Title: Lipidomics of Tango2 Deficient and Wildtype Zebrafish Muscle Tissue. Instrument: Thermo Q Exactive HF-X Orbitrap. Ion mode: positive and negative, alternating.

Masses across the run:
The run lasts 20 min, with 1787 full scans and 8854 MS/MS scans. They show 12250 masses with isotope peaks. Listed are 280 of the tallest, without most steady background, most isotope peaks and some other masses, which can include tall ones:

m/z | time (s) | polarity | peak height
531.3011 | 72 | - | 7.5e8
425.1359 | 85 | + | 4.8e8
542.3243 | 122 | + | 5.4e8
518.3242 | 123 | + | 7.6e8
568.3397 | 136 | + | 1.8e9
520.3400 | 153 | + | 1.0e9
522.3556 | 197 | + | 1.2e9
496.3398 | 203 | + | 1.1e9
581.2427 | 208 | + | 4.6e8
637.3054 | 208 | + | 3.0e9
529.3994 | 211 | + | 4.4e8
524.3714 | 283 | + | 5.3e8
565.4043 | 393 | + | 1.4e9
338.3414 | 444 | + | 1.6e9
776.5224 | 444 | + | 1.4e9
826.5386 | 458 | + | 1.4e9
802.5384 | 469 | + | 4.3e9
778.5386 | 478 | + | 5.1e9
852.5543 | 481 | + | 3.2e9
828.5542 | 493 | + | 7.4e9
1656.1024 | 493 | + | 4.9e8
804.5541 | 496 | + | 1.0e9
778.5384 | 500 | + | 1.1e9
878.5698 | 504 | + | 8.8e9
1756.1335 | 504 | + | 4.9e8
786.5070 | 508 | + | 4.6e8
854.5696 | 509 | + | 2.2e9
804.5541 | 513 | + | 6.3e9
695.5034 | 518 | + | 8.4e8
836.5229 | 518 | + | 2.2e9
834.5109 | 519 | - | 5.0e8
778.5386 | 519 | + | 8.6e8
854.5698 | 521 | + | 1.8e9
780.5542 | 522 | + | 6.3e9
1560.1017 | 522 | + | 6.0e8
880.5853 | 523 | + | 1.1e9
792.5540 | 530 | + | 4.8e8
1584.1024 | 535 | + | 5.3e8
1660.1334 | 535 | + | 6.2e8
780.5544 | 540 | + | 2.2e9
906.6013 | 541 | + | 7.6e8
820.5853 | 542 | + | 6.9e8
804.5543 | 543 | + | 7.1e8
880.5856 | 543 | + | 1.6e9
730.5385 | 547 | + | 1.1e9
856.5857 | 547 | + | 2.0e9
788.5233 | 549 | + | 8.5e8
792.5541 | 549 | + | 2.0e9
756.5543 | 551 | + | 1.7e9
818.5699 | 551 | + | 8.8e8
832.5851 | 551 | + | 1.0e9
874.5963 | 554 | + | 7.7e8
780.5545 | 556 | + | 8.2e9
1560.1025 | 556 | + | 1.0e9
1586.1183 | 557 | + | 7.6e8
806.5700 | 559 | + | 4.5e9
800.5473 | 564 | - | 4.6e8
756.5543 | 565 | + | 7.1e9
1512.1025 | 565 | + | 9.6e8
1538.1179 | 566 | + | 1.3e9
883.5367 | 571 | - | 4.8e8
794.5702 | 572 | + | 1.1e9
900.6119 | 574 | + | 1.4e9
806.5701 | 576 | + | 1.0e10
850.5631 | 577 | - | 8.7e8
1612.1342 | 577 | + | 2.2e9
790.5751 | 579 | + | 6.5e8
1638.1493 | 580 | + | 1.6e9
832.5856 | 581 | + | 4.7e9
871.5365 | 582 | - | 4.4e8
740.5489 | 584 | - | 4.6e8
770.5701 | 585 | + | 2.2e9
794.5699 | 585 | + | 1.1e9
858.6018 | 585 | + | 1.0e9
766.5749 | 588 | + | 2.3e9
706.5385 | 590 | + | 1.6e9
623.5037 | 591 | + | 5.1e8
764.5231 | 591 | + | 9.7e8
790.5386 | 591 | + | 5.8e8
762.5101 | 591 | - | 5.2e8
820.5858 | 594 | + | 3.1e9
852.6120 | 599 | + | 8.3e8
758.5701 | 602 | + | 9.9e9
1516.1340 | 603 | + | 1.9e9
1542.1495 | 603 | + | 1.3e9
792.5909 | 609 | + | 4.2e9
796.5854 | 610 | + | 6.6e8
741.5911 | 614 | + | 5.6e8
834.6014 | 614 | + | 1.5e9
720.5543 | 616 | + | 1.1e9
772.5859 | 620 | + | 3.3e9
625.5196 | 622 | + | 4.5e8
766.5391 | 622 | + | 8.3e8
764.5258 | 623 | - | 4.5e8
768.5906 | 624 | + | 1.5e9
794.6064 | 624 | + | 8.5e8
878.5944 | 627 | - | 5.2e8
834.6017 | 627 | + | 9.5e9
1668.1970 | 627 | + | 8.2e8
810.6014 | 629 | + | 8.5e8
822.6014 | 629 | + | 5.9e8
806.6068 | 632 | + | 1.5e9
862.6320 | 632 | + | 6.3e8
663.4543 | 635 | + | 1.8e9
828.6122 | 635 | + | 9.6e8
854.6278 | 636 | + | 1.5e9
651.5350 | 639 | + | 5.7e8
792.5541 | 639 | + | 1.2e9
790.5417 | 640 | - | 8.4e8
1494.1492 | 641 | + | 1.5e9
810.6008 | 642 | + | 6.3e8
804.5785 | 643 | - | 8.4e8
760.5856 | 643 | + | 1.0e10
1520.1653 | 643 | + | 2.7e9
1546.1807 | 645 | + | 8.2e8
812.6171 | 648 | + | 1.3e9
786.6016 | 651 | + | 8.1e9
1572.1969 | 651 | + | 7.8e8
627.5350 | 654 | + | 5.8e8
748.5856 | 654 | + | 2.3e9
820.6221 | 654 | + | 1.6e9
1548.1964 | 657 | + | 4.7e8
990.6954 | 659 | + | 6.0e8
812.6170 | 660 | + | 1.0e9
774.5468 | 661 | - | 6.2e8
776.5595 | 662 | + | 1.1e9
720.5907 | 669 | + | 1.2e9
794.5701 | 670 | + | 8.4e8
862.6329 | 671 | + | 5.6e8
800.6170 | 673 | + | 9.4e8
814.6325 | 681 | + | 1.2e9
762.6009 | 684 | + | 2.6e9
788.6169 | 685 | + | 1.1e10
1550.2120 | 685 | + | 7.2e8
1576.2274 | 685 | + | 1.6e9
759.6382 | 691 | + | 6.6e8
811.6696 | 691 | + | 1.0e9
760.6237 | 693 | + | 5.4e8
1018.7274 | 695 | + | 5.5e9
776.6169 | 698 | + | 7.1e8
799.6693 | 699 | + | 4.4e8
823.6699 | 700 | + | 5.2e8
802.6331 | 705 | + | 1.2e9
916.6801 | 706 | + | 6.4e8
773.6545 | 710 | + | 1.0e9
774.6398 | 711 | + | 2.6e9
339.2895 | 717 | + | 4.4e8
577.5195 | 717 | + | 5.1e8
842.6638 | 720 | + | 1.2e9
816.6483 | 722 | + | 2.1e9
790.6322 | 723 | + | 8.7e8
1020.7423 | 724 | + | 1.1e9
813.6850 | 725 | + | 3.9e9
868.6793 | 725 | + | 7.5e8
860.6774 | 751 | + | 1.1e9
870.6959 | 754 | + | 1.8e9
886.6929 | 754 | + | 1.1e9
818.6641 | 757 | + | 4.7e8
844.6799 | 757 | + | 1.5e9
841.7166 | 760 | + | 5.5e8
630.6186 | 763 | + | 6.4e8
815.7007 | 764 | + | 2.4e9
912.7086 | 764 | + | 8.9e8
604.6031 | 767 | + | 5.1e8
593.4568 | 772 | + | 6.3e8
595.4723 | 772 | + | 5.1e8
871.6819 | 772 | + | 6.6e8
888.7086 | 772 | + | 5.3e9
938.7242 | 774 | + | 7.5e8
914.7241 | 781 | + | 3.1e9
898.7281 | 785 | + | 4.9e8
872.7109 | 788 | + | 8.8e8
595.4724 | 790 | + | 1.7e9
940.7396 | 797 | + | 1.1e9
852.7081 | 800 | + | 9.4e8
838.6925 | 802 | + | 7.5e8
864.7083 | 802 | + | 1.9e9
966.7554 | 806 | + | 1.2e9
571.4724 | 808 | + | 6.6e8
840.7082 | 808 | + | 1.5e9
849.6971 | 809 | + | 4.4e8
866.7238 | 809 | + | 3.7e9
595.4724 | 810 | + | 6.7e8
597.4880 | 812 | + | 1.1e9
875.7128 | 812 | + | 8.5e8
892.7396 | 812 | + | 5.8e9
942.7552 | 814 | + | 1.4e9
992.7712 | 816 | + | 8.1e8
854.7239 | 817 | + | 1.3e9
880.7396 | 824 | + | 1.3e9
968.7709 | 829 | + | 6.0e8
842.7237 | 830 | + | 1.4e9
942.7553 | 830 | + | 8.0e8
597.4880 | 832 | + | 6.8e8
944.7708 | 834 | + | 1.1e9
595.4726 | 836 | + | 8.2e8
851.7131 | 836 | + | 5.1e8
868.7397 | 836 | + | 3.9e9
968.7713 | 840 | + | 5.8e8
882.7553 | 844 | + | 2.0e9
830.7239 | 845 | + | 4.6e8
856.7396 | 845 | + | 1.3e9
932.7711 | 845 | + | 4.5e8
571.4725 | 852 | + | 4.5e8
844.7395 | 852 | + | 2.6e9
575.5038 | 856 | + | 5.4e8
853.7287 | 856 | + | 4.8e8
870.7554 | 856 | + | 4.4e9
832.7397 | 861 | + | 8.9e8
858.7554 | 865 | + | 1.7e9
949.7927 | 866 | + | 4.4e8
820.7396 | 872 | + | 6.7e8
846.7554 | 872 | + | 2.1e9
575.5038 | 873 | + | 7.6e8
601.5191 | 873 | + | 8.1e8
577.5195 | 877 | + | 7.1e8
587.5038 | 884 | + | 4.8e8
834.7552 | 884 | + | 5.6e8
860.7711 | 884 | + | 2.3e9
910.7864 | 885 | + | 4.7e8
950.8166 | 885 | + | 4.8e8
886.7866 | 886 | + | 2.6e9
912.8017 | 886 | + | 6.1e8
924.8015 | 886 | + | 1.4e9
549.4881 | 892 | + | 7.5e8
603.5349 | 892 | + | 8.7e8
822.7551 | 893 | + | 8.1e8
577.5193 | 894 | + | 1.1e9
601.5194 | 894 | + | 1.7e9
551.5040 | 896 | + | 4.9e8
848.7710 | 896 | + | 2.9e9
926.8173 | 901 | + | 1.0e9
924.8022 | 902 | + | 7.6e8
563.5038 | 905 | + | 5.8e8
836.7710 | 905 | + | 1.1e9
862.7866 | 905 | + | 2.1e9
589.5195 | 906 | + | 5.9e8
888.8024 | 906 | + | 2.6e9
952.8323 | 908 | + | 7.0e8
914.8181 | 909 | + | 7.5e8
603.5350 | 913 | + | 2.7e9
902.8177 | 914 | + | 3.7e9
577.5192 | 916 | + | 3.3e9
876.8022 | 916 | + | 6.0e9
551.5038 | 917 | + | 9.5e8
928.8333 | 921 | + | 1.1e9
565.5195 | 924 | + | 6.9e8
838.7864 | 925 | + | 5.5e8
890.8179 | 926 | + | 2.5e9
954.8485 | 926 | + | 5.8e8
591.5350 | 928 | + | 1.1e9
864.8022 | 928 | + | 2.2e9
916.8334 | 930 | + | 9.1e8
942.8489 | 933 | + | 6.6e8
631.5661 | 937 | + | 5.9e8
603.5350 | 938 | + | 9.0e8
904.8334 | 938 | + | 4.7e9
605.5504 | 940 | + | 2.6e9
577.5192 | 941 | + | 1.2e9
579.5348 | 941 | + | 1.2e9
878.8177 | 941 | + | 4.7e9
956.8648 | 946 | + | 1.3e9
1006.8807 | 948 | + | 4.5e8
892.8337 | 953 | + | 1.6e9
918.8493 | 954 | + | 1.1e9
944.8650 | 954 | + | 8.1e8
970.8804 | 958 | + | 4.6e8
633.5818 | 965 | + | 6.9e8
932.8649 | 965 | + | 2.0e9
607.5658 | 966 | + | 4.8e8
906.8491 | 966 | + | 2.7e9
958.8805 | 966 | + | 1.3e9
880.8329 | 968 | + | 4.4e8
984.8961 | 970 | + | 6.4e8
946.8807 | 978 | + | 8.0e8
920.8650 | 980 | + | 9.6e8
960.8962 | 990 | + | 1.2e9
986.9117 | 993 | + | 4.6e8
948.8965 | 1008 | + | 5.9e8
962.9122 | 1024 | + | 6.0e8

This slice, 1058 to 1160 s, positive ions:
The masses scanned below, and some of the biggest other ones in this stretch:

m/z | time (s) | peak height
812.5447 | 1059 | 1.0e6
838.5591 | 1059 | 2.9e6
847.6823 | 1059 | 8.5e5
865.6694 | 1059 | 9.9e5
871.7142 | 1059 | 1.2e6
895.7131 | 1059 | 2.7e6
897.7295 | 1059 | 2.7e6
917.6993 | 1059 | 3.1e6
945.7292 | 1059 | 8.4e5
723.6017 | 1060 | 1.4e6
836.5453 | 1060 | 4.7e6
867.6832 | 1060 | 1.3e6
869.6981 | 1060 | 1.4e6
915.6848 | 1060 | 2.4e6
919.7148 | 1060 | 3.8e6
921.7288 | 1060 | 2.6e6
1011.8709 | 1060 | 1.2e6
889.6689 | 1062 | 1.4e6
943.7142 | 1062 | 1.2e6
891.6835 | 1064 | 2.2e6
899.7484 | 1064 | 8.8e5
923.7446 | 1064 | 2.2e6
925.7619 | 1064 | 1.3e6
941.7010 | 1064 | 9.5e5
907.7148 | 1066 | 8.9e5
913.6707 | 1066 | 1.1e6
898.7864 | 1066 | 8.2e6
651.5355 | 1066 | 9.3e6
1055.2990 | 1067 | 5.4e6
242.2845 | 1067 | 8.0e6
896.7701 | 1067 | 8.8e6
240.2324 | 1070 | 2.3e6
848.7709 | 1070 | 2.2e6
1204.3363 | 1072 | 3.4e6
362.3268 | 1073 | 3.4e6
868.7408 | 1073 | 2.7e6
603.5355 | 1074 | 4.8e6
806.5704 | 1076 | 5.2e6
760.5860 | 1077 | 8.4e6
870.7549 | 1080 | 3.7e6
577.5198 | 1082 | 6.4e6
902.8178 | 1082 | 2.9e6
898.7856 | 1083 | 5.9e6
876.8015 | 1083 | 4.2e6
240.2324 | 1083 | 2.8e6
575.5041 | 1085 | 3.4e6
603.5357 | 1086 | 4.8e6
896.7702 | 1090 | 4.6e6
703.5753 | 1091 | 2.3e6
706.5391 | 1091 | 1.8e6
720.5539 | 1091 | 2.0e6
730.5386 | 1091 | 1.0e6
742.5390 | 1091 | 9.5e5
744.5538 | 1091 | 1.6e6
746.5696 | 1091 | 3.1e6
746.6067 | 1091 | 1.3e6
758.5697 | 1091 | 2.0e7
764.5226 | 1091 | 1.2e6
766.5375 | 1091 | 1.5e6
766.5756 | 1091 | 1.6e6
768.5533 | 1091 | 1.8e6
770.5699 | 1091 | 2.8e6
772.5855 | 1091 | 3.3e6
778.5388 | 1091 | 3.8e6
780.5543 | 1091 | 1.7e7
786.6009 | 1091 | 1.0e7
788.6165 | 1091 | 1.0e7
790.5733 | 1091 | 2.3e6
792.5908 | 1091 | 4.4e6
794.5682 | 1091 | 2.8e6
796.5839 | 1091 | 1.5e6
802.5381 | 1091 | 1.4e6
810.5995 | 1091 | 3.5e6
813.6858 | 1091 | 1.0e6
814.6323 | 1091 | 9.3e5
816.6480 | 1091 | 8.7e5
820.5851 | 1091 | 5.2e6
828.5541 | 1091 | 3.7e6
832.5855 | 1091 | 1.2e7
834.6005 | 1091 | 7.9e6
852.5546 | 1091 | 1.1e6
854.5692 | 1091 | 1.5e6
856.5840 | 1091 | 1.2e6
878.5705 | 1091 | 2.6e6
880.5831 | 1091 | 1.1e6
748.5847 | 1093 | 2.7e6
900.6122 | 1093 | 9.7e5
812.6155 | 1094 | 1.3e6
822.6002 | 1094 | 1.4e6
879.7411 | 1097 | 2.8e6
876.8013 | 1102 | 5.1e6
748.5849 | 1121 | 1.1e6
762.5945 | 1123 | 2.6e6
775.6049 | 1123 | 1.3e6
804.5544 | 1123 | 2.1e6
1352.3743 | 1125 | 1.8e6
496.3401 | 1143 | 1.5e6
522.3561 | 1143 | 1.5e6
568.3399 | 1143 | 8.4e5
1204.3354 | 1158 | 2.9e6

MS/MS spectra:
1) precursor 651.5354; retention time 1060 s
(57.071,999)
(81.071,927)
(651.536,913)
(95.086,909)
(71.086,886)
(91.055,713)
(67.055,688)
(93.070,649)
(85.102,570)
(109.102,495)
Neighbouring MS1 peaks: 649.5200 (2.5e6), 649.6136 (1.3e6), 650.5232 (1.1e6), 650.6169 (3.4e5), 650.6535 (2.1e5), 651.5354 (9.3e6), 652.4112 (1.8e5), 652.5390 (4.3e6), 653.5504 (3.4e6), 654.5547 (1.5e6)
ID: Best ion formula, uncertain: C43H71O4+.
Peak formulas, by exact mass:
- 57.071 C4H9+
- 67.055 C5H7+
- 71.086 C5H11+
- 81.071 C6H9+
- 85.102 C6H13+
- 91.055 C7H7+
- 93.070 C7H9+
- 95.086 C7H11+
- 109.102 C8H13+
- 651.536 C43H71O4+ (precursor)

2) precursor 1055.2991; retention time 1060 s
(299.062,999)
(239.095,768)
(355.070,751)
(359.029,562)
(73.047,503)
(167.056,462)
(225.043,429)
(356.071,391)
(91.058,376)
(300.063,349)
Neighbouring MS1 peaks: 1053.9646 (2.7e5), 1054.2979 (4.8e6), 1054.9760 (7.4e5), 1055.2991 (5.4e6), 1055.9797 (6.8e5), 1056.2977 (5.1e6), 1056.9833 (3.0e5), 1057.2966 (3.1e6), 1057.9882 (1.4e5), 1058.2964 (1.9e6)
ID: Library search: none. Formula: undetermined.

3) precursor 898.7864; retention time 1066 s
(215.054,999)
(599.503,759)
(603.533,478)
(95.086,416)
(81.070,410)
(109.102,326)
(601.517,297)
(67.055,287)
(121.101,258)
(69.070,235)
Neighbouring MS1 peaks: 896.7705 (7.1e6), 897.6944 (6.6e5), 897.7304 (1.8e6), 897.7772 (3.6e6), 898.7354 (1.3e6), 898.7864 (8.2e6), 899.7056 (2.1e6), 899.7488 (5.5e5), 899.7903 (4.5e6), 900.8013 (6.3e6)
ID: Ion formula C57H104NO6+; adduct and structure open. Confidence 1.00. Likely class: Glycerolipids.
Peak formulas, by exact mass:
- 67.055 C5H7+
- 69.070 C5H9+
- 81.070 C6H9+
- 95.086 C7H11+
- 109.102 C8H13+
- 121.101 C9H13+

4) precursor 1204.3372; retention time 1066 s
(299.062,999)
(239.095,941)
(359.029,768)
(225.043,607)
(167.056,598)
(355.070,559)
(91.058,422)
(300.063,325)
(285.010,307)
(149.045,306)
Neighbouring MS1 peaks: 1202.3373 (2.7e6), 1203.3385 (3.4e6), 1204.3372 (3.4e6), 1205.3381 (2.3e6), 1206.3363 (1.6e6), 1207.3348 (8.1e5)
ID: Likely siloxane background ion. Confidence 0.95.

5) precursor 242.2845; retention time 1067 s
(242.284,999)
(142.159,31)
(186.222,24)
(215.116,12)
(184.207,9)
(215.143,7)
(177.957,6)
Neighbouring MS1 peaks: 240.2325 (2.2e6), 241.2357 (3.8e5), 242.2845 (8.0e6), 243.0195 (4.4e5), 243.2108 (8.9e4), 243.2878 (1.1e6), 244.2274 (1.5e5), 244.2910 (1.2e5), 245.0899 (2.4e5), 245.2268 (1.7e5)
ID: [M]+ of C16H36N; a weak lead is Tetrabutylammonium, CCCC[N+](CCCC)(CCCC)CCCC or something close to it. Confidence 0.66. Likely class: Organonitrogen compounds.
Peak formulas, by exact mass:
- 142.159 C9H20N+ (loss of C7H16)
- 184.207 C12H26N+ (loss of C4H10)
- 186.222 C12H28N+ (loss of C4H8)
- 242.284 C16H36N+ (precursor)
Ranked candidates for C16H36N [M]+:
- Tetrabutylammonium, CCCC[N+](CCCC)(CCCC)CCCC, p=37%
- something else, p=63%

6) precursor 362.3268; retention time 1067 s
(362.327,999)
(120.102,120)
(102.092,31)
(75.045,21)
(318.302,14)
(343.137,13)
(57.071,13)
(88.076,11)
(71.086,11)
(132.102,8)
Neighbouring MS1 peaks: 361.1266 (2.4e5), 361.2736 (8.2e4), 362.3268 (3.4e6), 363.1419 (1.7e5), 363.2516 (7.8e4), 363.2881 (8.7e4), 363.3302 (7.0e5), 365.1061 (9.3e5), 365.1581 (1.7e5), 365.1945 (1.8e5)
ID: Ion formula C20H44NO4+; adduct and structure open. Confidence 1.00. Likely class: Organonitrogen compounds.
Peak formulas, by exact mass:
- 57.071 C4H9+
- 71.086 C5H11+
- 75.045 C3H7O2+
- 88.076 C4H10NO+
- 102.092 C5H12NO+
- 120.102 C5H14NO2+
- 132.102 C6H14NO2+
- 318.302 C18H40NO3+ (loss of C2H4O)
- 362.327 C20H44NO4+ (precursor)

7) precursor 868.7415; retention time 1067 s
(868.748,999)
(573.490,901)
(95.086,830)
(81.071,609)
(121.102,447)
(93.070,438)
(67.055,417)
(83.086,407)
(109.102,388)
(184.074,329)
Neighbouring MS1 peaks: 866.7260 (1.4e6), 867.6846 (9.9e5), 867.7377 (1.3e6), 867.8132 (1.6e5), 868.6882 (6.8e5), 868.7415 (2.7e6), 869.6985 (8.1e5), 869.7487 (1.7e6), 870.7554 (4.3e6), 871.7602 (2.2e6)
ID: C55H94O6, [M+NH4]+: TG 52:6 or an isomer (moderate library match). Compound class: triacylglycerol.
Peak formulas, by exact mass:
- 93.070 C7H9+
- 95.086 C7H11+
- 109.102 C8H13+
- 121.102 C9H13+
- 573.490 C37H65O4+
- 868.748 C55H98NO6+ (precursor)

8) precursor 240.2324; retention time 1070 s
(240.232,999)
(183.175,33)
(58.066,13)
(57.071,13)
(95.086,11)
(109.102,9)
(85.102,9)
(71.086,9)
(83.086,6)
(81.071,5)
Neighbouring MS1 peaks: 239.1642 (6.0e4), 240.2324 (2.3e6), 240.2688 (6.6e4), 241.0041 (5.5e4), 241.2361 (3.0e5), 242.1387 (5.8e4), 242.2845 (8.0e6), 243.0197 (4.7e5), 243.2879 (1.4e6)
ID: Ion formula C15H30NO+; adduct and structure open. Confidence 1.00.
Peak formulas, by exact mass:
- 57.071 C4H9+ (loss of C11H21NO)
- 58.066 C3H8N+ (loss of C12H22O)
- 71.086 C5H11+ (loss of C10H19NO)
- 81.071 C6H9+ (loss of C9H21NO)
- 83.086 C6H11+ (loss of C9H19NO)
- 85.102 C6H13+ (loss of C9H17NO)
- 95.086 C7H11+ (loss of C8H19NO)
- 109.102 C8H13+ (loss of C7H17NO)
- 183.175 C12H23O+ (loss of C3H7N)
- 240.232 C15H30NO+ (precursor)

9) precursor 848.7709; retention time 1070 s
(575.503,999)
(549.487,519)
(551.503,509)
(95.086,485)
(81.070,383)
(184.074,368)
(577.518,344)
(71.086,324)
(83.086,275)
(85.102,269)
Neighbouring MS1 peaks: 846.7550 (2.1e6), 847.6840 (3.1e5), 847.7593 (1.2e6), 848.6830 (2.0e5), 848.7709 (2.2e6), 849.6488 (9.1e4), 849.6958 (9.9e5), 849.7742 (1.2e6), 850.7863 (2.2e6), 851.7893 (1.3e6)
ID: [M+NH4]+ of TG 50:2, C53H98O6 (rule-based lipid annotation). Sum composition; the individual chains are not resolved.
Peak formulas, by exact mass:
- 71.086 C5H11+
- 81.070 C6H9+
- 83.086 C6H11+
- 85.102 C6H13+
- 95.086 C7H11+

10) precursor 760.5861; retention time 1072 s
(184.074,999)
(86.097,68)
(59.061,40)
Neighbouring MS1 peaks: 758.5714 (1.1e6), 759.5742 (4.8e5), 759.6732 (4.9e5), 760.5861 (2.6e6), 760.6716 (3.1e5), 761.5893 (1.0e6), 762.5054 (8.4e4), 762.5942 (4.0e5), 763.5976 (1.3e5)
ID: PC 34:1, C42H82NO8P, [M+H]+; phosphatidylcholine by its class-specific fragments.
Peak formulas, by exact mass:
- 86.097 C5H12N+
- 184.074 C5H15NO4P+

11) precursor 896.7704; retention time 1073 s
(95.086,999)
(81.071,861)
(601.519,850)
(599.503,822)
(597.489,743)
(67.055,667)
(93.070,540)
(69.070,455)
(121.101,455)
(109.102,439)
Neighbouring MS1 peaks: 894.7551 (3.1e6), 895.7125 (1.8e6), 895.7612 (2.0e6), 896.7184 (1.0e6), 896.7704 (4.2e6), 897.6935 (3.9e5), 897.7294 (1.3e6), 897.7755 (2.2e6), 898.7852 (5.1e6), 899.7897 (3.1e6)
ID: Lipid: TG 54:6 (C57H98O6, [M+NH4]+).
Peak formulas, by exact mass:
- 67.055 C5H7+
- 69.070 C5H9+
- 81.071 C6H9+
- 93.070 C7H9+
- 95.086 C7H11+
- 109.102 C8H13+
- 121.101 C9H13+
- 597.489 C39H65O4+

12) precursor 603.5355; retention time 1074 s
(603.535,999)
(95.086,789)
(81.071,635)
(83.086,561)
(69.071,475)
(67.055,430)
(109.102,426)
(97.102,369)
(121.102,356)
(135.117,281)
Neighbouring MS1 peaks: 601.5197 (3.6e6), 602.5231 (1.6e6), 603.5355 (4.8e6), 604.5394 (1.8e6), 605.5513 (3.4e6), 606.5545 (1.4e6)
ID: Ion formula C39H71O4+; adduct and structure open. Confidence 1.00. Likely class: Glycerolipids.
Peak formulas, by exact mass:
- 67.055 C5H7+
- 69.071 C5H9+
- 81.071 C6H9+
- 83.086 C6H11+
- 95.086 C7H11+
- 97.102 C7H13+
- 109.102 C8H13+
- 121.102 C9H13+
- 135.117 C10H15+
- 603.535 C39H71O4+ (precursor)

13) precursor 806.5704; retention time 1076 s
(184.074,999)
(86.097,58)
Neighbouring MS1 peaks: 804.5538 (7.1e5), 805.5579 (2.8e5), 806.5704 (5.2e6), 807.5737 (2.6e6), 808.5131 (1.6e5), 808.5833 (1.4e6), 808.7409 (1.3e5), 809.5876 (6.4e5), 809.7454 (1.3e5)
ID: [M+H]+ of PC 38:6, C46H80NO8P. Confidence 0.97.
Peak formulas, by exact mass:
- 86.097 C5H12N+
- 184.074 C5H15NO4P+

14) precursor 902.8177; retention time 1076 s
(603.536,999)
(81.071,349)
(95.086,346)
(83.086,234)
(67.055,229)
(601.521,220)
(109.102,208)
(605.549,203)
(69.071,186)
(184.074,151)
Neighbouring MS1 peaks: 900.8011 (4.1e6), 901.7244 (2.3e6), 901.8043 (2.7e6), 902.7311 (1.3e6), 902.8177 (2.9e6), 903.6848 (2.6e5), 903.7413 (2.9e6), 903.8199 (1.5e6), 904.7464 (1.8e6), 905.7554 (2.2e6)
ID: Ion formula C57H108NO6+; adduct and structure open. Confidence 1.00. Likely class: Glycerolipids.
Peak formulas, by exact mass:
- 67.055 C5H7+
- 69.071 C5H9+
- 81.071 C6H9+
- 83.086 C6H11+
- 95.086 C7H11+
- 109.102 C8H13+
- 601.521 C39H69O4+
- 603.536 C39H71O4+

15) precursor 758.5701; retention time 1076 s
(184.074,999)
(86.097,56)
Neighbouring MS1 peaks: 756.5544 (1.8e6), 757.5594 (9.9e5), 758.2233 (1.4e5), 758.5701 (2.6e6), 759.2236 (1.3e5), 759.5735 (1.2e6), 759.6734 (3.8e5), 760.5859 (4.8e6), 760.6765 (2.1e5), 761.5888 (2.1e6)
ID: PC 34:2, C42H80NO8P, [M+H]+; phosphatidylcholine by its class-specific fragments.
Peak formulas, by exact mass:
- 86.097 C5H12N+
- 184.074 C5H15NO4P+

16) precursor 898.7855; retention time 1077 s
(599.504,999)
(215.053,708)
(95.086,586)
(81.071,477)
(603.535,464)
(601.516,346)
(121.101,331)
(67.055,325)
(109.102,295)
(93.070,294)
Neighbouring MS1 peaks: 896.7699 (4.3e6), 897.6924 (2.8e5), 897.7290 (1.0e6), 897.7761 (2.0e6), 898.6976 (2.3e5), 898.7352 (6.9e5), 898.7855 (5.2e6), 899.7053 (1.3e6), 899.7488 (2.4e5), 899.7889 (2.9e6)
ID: Level 3: TG 54:5 | C57H100O6 | [M+NH4]+.
Peak formulas, by exact mass:
- 67.055 C5H7+
- 81.071 C6H9+
- 93.070 C7H9+
- 95.086 C7H11+
- 109.102 C8H13+
- 121.101 C9H13+
- 599.504 C39H67O4+

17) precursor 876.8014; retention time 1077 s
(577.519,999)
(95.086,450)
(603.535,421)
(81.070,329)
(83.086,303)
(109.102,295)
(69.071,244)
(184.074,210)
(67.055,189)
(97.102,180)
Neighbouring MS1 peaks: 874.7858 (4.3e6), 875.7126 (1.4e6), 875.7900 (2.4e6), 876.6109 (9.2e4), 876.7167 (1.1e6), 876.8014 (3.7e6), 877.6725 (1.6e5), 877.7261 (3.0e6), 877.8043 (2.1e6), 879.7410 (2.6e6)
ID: Level 3: TG 52:2 | C55H102O6 | [M+NH4]+.
Peak formulas, by exact mass:
- 67.055 C5H7+
- 69.071 C5H9+
- 81.070 C6H9+
- 83.086 C6H11+
- 95.086 C7H11+
- 97.102 C7H13+
- 109.102 C8H13+
- 603.535 C39H71O4+

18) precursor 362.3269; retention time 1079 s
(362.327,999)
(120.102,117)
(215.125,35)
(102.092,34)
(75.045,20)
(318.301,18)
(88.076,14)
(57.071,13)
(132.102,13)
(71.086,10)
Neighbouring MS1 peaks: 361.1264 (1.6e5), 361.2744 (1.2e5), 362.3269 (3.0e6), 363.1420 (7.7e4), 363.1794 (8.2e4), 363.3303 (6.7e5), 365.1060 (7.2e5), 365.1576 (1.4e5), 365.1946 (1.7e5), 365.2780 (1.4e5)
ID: Ion formula C20H44NO4+; adduct and structure open. Confidence 1.00. Likely class: Organonitrogen compounds.
Peak formulas, by exact mass:
- 57.071 C4H9+
- 71.086 C5H11+
- 75.045 C3H7O2+
- 88.076 C4H10NO+
- 102.092 C5H12NO+
- 120.102 C5H14NO2+
- 132.102 C6H14NO2+
- 318.301 C18H40NO3+ (loss of C2H4O)
- 362.327 C20H44NO4+ (precursor)

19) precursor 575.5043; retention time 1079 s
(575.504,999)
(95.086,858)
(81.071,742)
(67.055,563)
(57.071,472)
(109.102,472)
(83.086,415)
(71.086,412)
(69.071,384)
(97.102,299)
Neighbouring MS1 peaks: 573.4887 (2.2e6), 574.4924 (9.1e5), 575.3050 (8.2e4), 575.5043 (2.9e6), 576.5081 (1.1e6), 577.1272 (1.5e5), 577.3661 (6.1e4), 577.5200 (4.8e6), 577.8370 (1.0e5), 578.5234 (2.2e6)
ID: Ion formula C37H67O4+; adduct and structure open. Confidence 1.00. Likely class: Glycerolipids.
Peak formulas, by exact mass:
- 57.071 C4H9+
- 67.055 C5H7+
- 69.071 C5H9+
- 71.086 C5H11+
- 81.071 C6H9+
- 83.086 C6H11+
- 95.086 C7H11+
- 97.102 C7H13+
- 109.102 C8H13+
- 575.504 C37H67O4+ (precursor)

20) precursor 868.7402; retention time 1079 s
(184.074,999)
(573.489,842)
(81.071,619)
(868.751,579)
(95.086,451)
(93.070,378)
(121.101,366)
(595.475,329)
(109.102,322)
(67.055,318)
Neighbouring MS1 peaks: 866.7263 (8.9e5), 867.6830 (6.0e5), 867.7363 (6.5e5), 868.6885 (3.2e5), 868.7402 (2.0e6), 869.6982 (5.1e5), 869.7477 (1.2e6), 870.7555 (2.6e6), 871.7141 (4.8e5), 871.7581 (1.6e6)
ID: Formula only (level 4): ion C55H98NO6+; adduct uncertain.
Peak formulas, by exact mass:
- 67.055 C5H7+
- 81.071 C6H9+
- 93.070 C7H9+
- 95.086 C7H11+
- 109.102 C8H13+
- 121.101 C9H13+
- 573.489 C37H65O4+
- 595.475 C39H63O4+
- 868.751 C55H98NO6+ (precursor)

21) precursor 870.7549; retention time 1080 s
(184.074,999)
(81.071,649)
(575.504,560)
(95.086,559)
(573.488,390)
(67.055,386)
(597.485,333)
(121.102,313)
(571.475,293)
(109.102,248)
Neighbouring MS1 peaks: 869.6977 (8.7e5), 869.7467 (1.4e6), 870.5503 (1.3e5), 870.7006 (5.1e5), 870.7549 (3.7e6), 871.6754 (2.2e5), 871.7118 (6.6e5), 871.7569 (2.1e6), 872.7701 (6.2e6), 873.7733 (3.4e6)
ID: [M+NH4]+ of TG 52:5, C55H96O6 (rule-based lipid annotation).
Peak formulas, by exact mass:
- 67.055 C5H7+
- 81.071 C6H9+
- 95.086 C7H11+
- 109.102 C8H13+
- 121.102 C9H13+
- 571.475 C37H63O4+
- 575.504 C37H67O4+

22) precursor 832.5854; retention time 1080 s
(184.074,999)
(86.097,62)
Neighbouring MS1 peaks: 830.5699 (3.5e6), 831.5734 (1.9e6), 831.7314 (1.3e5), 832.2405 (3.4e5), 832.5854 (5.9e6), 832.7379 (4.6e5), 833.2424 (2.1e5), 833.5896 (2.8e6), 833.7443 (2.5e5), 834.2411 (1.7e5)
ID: [M+H]+ of PC 40:7, C48H82NO8P (rule-based lipid annotation).
Peak formulas, by exact mass:
- 86.097 C5H12N+
- 184.074 C5H15NO4P+

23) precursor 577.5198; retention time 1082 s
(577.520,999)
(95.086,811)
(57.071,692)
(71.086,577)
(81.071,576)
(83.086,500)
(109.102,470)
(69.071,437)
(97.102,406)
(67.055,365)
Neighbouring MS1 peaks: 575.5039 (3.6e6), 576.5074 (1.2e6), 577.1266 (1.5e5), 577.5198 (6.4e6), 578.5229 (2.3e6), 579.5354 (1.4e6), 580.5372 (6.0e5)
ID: Ion formula C37H69O4+; adduct and structure open. Confidence 1.00. Likely class: Glycerolipids.
Peak formulas, by exact mass:
- 57.071 C4H9+
- 67.055 C5H7+
- 69.071 C5H9+
- 71.086 C5H11+
- 81.071 C6H9+
- 83.086 C6H11+
- 95.086 C7H11+
- 97.102 C7H13+
- 109.102 C8H13+
- 577.520 C37H69O4+ (precursor)

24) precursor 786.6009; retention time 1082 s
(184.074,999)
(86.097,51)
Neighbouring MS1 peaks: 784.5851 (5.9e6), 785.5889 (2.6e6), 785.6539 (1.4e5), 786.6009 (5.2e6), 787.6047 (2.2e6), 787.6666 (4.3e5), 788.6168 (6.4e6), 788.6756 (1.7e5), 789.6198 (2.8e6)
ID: Lipid: PC 36:2 (C44H84NO8P, [M+H]+).
Peak formulas, by exact mass:
- 86.097 C5H12N+
- 184.074 C5H15NO4P+

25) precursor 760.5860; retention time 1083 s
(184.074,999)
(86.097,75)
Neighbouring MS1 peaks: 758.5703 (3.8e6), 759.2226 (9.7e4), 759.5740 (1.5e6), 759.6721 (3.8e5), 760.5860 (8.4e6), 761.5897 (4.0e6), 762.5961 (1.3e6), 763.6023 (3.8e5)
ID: Lipid: PC 34:1 (C42H82NO8P, [M+H]+).
Peak formulas, by exact mass:
- 86.097 C5H12N+
- 184.074 C5H15NO4P+

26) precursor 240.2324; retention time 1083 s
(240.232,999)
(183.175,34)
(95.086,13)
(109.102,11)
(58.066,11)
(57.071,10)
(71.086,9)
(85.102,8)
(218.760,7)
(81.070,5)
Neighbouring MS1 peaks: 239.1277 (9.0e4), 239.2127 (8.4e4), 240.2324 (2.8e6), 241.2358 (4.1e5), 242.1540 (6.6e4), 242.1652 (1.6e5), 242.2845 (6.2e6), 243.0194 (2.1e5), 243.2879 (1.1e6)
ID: Ion formula C15H30NO+; adduct and structure open. Confidence 1.00.
Peak formulas, by exact mass:
- 57.071 C4H9+ (loss of C11H21NO)
- 58.066 C3H8N+ (loss of C12H22O)
- 71.086 C5H11+ (loss of C10H19NO)
- 81.070 C6H9+ (loss of C9H21NO)
- 85.102 C6H13+ (loss of C9H17NO)
- 95.086 C7H11+ (loss of C8H19NO)
- 109.102 C8H13+ (loss of C7H17NO)
- 183.175 C12H23O+ (loss of C3H7N)
- 240.232 C15H30NO+ (precursor)

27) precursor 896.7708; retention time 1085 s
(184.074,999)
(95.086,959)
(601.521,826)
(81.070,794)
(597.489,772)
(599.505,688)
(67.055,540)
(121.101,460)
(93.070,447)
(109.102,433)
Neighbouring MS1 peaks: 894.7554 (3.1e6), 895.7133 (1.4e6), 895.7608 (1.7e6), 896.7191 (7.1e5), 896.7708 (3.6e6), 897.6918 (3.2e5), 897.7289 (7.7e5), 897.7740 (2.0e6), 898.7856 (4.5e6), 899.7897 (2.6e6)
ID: Level 3: TG 54:6 | C57H98O6 | [M+NH4]+.
Peak formulas, by exact mass:
- 67.055 C5H7+
- 81.070 C6H9+
- 93.070 C7H9+
- 95.086 C7H11+
- 109.102 C8H13+
- 121.101 C9H13+
- 597.489 C39H65O4+
- 599.505 C39H67O4+
- 601.521 C39H69O4+

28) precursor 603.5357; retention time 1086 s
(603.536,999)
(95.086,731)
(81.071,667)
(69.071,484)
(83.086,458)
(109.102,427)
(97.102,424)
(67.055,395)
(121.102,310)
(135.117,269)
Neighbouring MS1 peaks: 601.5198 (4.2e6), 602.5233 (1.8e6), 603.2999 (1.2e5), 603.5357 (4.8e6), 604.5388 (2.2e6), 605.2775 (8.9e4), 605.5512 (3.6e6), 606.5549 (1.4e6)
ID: Ion formula C39H71O4+; adduct and structure open. Confidence 1.00. Likely class: Glycerolipids.
Peak formulas, by exact mass:
- 67.055 C5H7+
- 69.071 C5H9+
- 81.071 C6H9+
- 83.086 C6H11+
- 95.086 C7H11+
- 97.102 C7H13+
- 109.102 C8H13+
- 121.102 C9H13+
- 135.117 C10H15+
- 603.536 C39H71O4+ (precursor)

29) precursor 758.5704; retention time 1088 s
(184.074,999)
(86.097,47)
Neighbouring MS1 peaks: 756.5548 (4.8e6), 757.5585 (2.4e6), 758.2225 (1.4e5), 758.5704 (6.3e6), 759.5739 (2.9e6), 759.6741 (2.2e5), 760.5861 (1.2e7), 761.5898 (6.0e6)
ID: [M+H]+ of PC 34:2, C42H80NO8P. Confidence 0.99.
Peak formulas, by exact mass:
- 86.097 C5H12N+
- 184.074 C5H15NO4P+

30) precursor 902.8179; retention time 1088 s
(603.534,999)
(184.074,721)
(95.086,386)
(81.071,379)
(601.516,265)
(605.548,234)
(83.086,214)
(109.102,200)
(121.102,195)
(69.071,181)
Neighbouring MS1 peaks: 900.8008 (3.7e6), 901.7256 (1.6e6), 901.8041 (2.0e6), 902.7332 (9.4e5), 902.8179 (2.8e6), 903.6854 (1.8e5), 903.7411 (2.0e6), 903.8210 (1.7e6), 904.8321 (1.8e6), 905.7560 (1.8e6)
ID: triacylglycerol; TG 54:3; C57H104O6; [M+NH4]+.
Peak formulas, by exact mass:
- 69.071 C5H9+
- 81.071 C6H9+
- 83.086 C6H11+
- 95.086 C7H11+
- 109.102 C8H13+
- 121.102 C9H13+

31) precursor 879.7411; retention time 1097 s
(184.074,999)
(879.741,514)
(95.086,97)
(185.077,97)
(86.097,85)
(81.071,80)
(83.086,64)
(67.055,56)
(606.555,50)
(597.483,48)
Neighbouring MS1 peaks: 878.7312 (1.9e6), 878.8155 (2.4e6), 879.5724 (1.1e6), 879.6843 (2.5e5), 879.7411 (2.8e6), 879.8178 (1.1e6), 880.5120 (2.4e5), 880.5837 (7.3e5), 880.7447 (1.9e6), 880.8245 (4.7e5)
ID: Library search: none. Formula: undetermined. Small ions: 95.086 C7H11+, 86.097 C5H12N+, 83.086 C6H11+, 81.071 C6H9+, 67.055 C5H7+.

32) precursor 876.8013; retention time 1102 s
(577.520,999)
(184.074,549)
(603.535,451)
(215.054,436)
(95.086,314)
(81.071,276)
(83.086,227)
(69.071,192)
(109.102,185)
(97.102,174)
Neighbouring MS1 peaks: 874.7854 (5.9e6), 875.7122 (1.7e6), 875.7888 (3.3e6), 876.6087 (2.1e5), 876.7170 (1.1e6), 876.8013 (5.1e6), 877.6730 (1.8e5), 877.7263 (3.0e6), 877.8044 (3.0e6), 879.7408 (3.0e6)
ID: Lipid: TG 52:2 (C55H102O6, [M+NH4]+).
Peak formulas, by exact mass:
- 69.071 C5H9+
- 81.071 C6H9+
- 83.086 C6H11+
- 95.086 C7H11+
- 97.102 C7H13+
- 109.102 C8H13+
- 577.520 C37H69O4+

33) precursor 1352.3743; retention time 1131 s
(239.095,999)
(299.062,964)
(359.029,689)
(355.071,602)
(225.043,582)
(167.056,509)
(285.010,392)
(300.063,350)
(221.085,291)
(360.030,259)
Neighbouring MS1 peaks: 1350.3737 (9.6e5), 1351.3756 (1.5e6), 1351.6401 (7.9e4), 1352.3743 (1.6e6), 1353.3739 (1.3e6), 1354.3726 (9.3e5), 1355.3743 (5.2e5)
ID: Likely siloxane background ion. Confidence 0.95.

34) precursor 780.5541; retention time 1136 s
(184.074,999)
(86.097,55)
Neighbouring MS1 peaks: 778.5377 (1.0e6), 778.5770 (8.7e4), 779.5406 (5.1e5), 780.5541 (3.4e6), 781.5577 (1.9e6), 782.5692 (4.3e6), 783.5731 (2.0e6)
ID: Best ion formula, uncertain: C42H80NNaO8P+. Confidence 0.88. Likely class: Glycerophospholipids. Another ion of the same compound would help confirm this.
Peak formulas, by exact mass:
- 86.097 C5H12N+

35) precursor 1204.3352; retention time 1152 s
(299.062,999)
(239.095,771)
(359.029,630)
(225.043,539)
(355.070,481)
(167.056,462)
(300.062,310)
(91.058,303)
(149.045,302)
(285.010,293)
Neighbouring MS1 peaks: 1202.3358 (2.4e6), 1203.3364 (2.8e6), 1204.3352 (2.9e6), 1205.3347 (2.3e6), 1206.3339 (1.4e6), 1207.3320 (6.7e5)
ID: Likely siloxane background ion. Confidence 0.95.

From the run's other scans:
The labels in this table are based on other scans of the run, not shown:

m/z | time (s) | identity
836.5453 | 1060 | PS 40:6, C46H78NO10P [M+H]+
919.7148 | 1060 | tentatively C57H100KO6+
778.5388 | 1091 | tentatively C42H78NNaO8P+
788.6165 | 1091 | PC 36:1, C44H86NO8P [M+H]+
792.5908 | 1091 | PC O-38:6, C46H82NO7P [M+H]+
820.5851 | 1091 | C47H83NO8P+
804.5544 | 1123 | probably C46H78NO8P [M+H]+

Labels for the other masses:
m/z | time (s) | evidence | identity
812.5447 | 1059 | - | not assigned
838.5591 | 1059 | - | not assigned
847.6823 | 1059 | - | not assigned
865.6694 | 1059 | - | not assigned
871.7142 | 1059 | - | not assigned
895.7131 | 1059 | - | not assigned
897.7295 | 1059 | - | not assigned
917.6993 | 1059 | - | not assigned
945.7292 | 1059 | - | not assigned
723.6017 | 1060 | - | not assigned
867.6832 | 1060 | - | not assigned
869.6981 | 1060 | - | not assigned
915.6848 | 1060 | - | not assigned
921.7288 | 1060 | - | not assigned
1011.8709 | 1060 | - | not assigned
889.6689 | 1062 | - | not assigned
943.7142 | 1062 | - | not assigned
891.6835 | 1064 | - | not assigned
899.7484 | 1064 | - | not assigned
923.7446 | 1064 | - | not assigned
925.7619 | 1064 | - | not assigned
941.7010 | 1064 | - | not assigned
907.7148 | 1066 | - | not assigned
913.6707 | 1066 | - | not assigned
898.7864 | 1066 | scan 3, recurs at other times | C57H104NO6+ (perhaps background, or a peak's tail)
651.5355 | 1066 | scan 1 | tentatively C43H71O4+
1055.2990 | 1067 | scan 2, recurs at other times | not assigned (perhaps background, or a peak's tail)
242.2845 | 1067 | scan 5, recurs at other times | tentatively Tetrabutylammonium or an isomer, C16H36N [M]+, usually a lab contaminant (perhaps background, or a peak's tail)
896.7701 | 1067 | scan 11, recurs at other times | TG 54:6, C57H98O6 [M+NH4]+ (perhaps background, or a peak's tail)
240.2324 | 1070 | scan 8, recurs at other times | C15H30NO+ (perhaps background, or a peak's tail)
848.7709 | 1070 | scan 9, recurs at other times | TG 50:2, C53H98O6 [M+NH4]+ (perhaps background, or a peak's tail)
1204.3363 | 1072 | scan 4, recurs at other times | probably a siloxane background ion (perhaps background, or a peak's tail)
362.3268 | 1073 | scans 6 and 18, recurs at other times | C20H44NO4+ (perhaps background, or a peak's tail)
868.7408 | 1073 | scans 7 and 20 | tentatively TG 52:6 or an isomer, C55H94O6 [M+NH4]+
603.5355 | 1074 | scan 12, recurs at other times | C39H71O4+ (perhaps background, or a peak's tail)
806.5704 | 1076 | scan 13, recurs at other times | PC 38:6, C46H80NO8P [M+H]+ (perhaps background, or a peak's tail)
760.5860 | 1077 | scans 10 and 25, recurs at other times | PC 34:1, C42H82NO8P [M+H]+ (perhaps background, or a peak's tail)
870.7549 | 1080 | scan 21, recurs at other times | TG 52:5, C55H96O6 [M+NH4]+ (perhaps background, or a peak's tail)
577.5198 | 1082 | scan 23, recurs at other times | C37H69O4+ (perhaps background, or a peak's tail)
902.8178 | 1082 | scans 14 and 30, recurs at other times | TG 54:3, C57H104O6 [M+NH4]+ (perhaps background, or a peak's tail)
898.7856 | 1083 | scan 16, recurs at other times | TG 54:5, C57H100O6 [M+NH4]+ (perhaps background, or a peak's tail)
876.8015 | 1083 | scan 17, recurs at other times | TG 52:2, C55H102O6 [M+NH4]+ (perhaps background, or a peak's tail)
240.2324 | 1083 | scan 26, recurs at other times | C15H30NO+ (perhaps background, or a peak's tail)
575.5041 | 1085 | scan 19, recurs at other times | C37H67O4+ (perhaps background, or a peak's tail)
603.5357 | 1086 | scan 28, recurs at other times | C39H71O4+ (perhaps background, or a peak's tail)
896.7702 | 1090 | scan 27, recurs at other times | TG 54:6, C57H98O6 [M+NH4]+ (perhaps background, or a peak's tail)
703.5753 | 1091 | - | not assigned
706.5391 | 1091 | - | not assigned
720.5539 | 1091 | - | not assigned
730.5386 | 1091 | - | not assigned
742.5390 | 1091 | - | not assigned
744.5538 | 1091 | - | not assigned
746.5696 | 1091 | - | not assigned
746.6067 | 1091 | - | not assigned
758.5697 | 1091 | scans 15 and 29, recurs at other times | PC 34:2, C42H80NO8P [M+H]+ (perhaps background, or a peak's tail)
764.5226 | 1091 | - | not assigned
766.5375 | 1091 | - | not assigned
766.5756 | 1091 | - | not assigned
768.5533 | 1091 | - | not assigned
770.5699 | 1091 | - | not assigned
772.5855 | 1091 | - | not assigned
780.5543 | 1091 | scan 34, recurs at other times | tentatively C42H80NNaO8P+ (perhaps background, or a peak's tail)
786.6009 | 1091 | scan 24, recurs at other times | PC 36:2, C44H84NO8P [M+H]+ (perhaps background, or a peak's tail)
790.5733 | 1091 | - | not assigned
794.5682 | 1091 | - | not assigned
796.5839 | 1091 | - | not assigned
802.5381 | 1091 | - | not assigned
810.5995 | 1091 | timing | probably [M+Na]+ of the molecule that gives 788.6165 (PC 36:1)
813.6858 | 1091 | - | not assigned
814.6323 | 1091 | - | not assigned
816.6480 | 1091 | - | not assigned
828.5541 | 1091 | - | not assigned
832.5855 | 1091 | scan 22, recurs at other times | PC 40:7, C48H82NO8P [M+H]+ (perhaps background, or a peak's tail)
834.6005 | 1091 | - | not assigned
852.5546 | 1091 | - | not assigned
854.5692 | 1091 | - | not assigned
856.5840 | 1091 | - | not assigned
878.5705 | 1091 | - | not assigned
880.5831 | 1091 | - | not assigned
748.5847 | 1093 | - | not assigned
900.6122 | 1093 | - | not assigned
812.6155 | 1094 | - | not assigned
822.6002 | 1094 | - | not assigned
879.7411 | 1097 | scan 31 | not assigned
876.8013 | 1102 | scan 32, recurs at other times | TG 52:2, C55H102O6 [M+NH4]+ (perhaps background, or a peak's tail)
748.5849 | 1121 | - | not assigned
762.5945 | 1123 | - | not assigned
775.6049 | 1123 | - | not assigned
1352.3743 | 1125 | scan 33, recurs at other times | probably a siloxane background ion (perhaps background, or a peak's tail)
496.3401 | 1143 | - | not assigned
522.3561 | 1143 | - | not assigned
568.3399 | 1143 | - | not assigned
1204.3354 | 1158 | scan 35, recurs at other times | probably a siloxane background ion (perhaps background, or a peak's tail)

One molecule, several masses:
- At 1091 s, 2 masses probably come from one molecule, PC 36:1 (C44H86NO8P): 788.6165 [M+H]+ and 810.5995 [M+Na]+.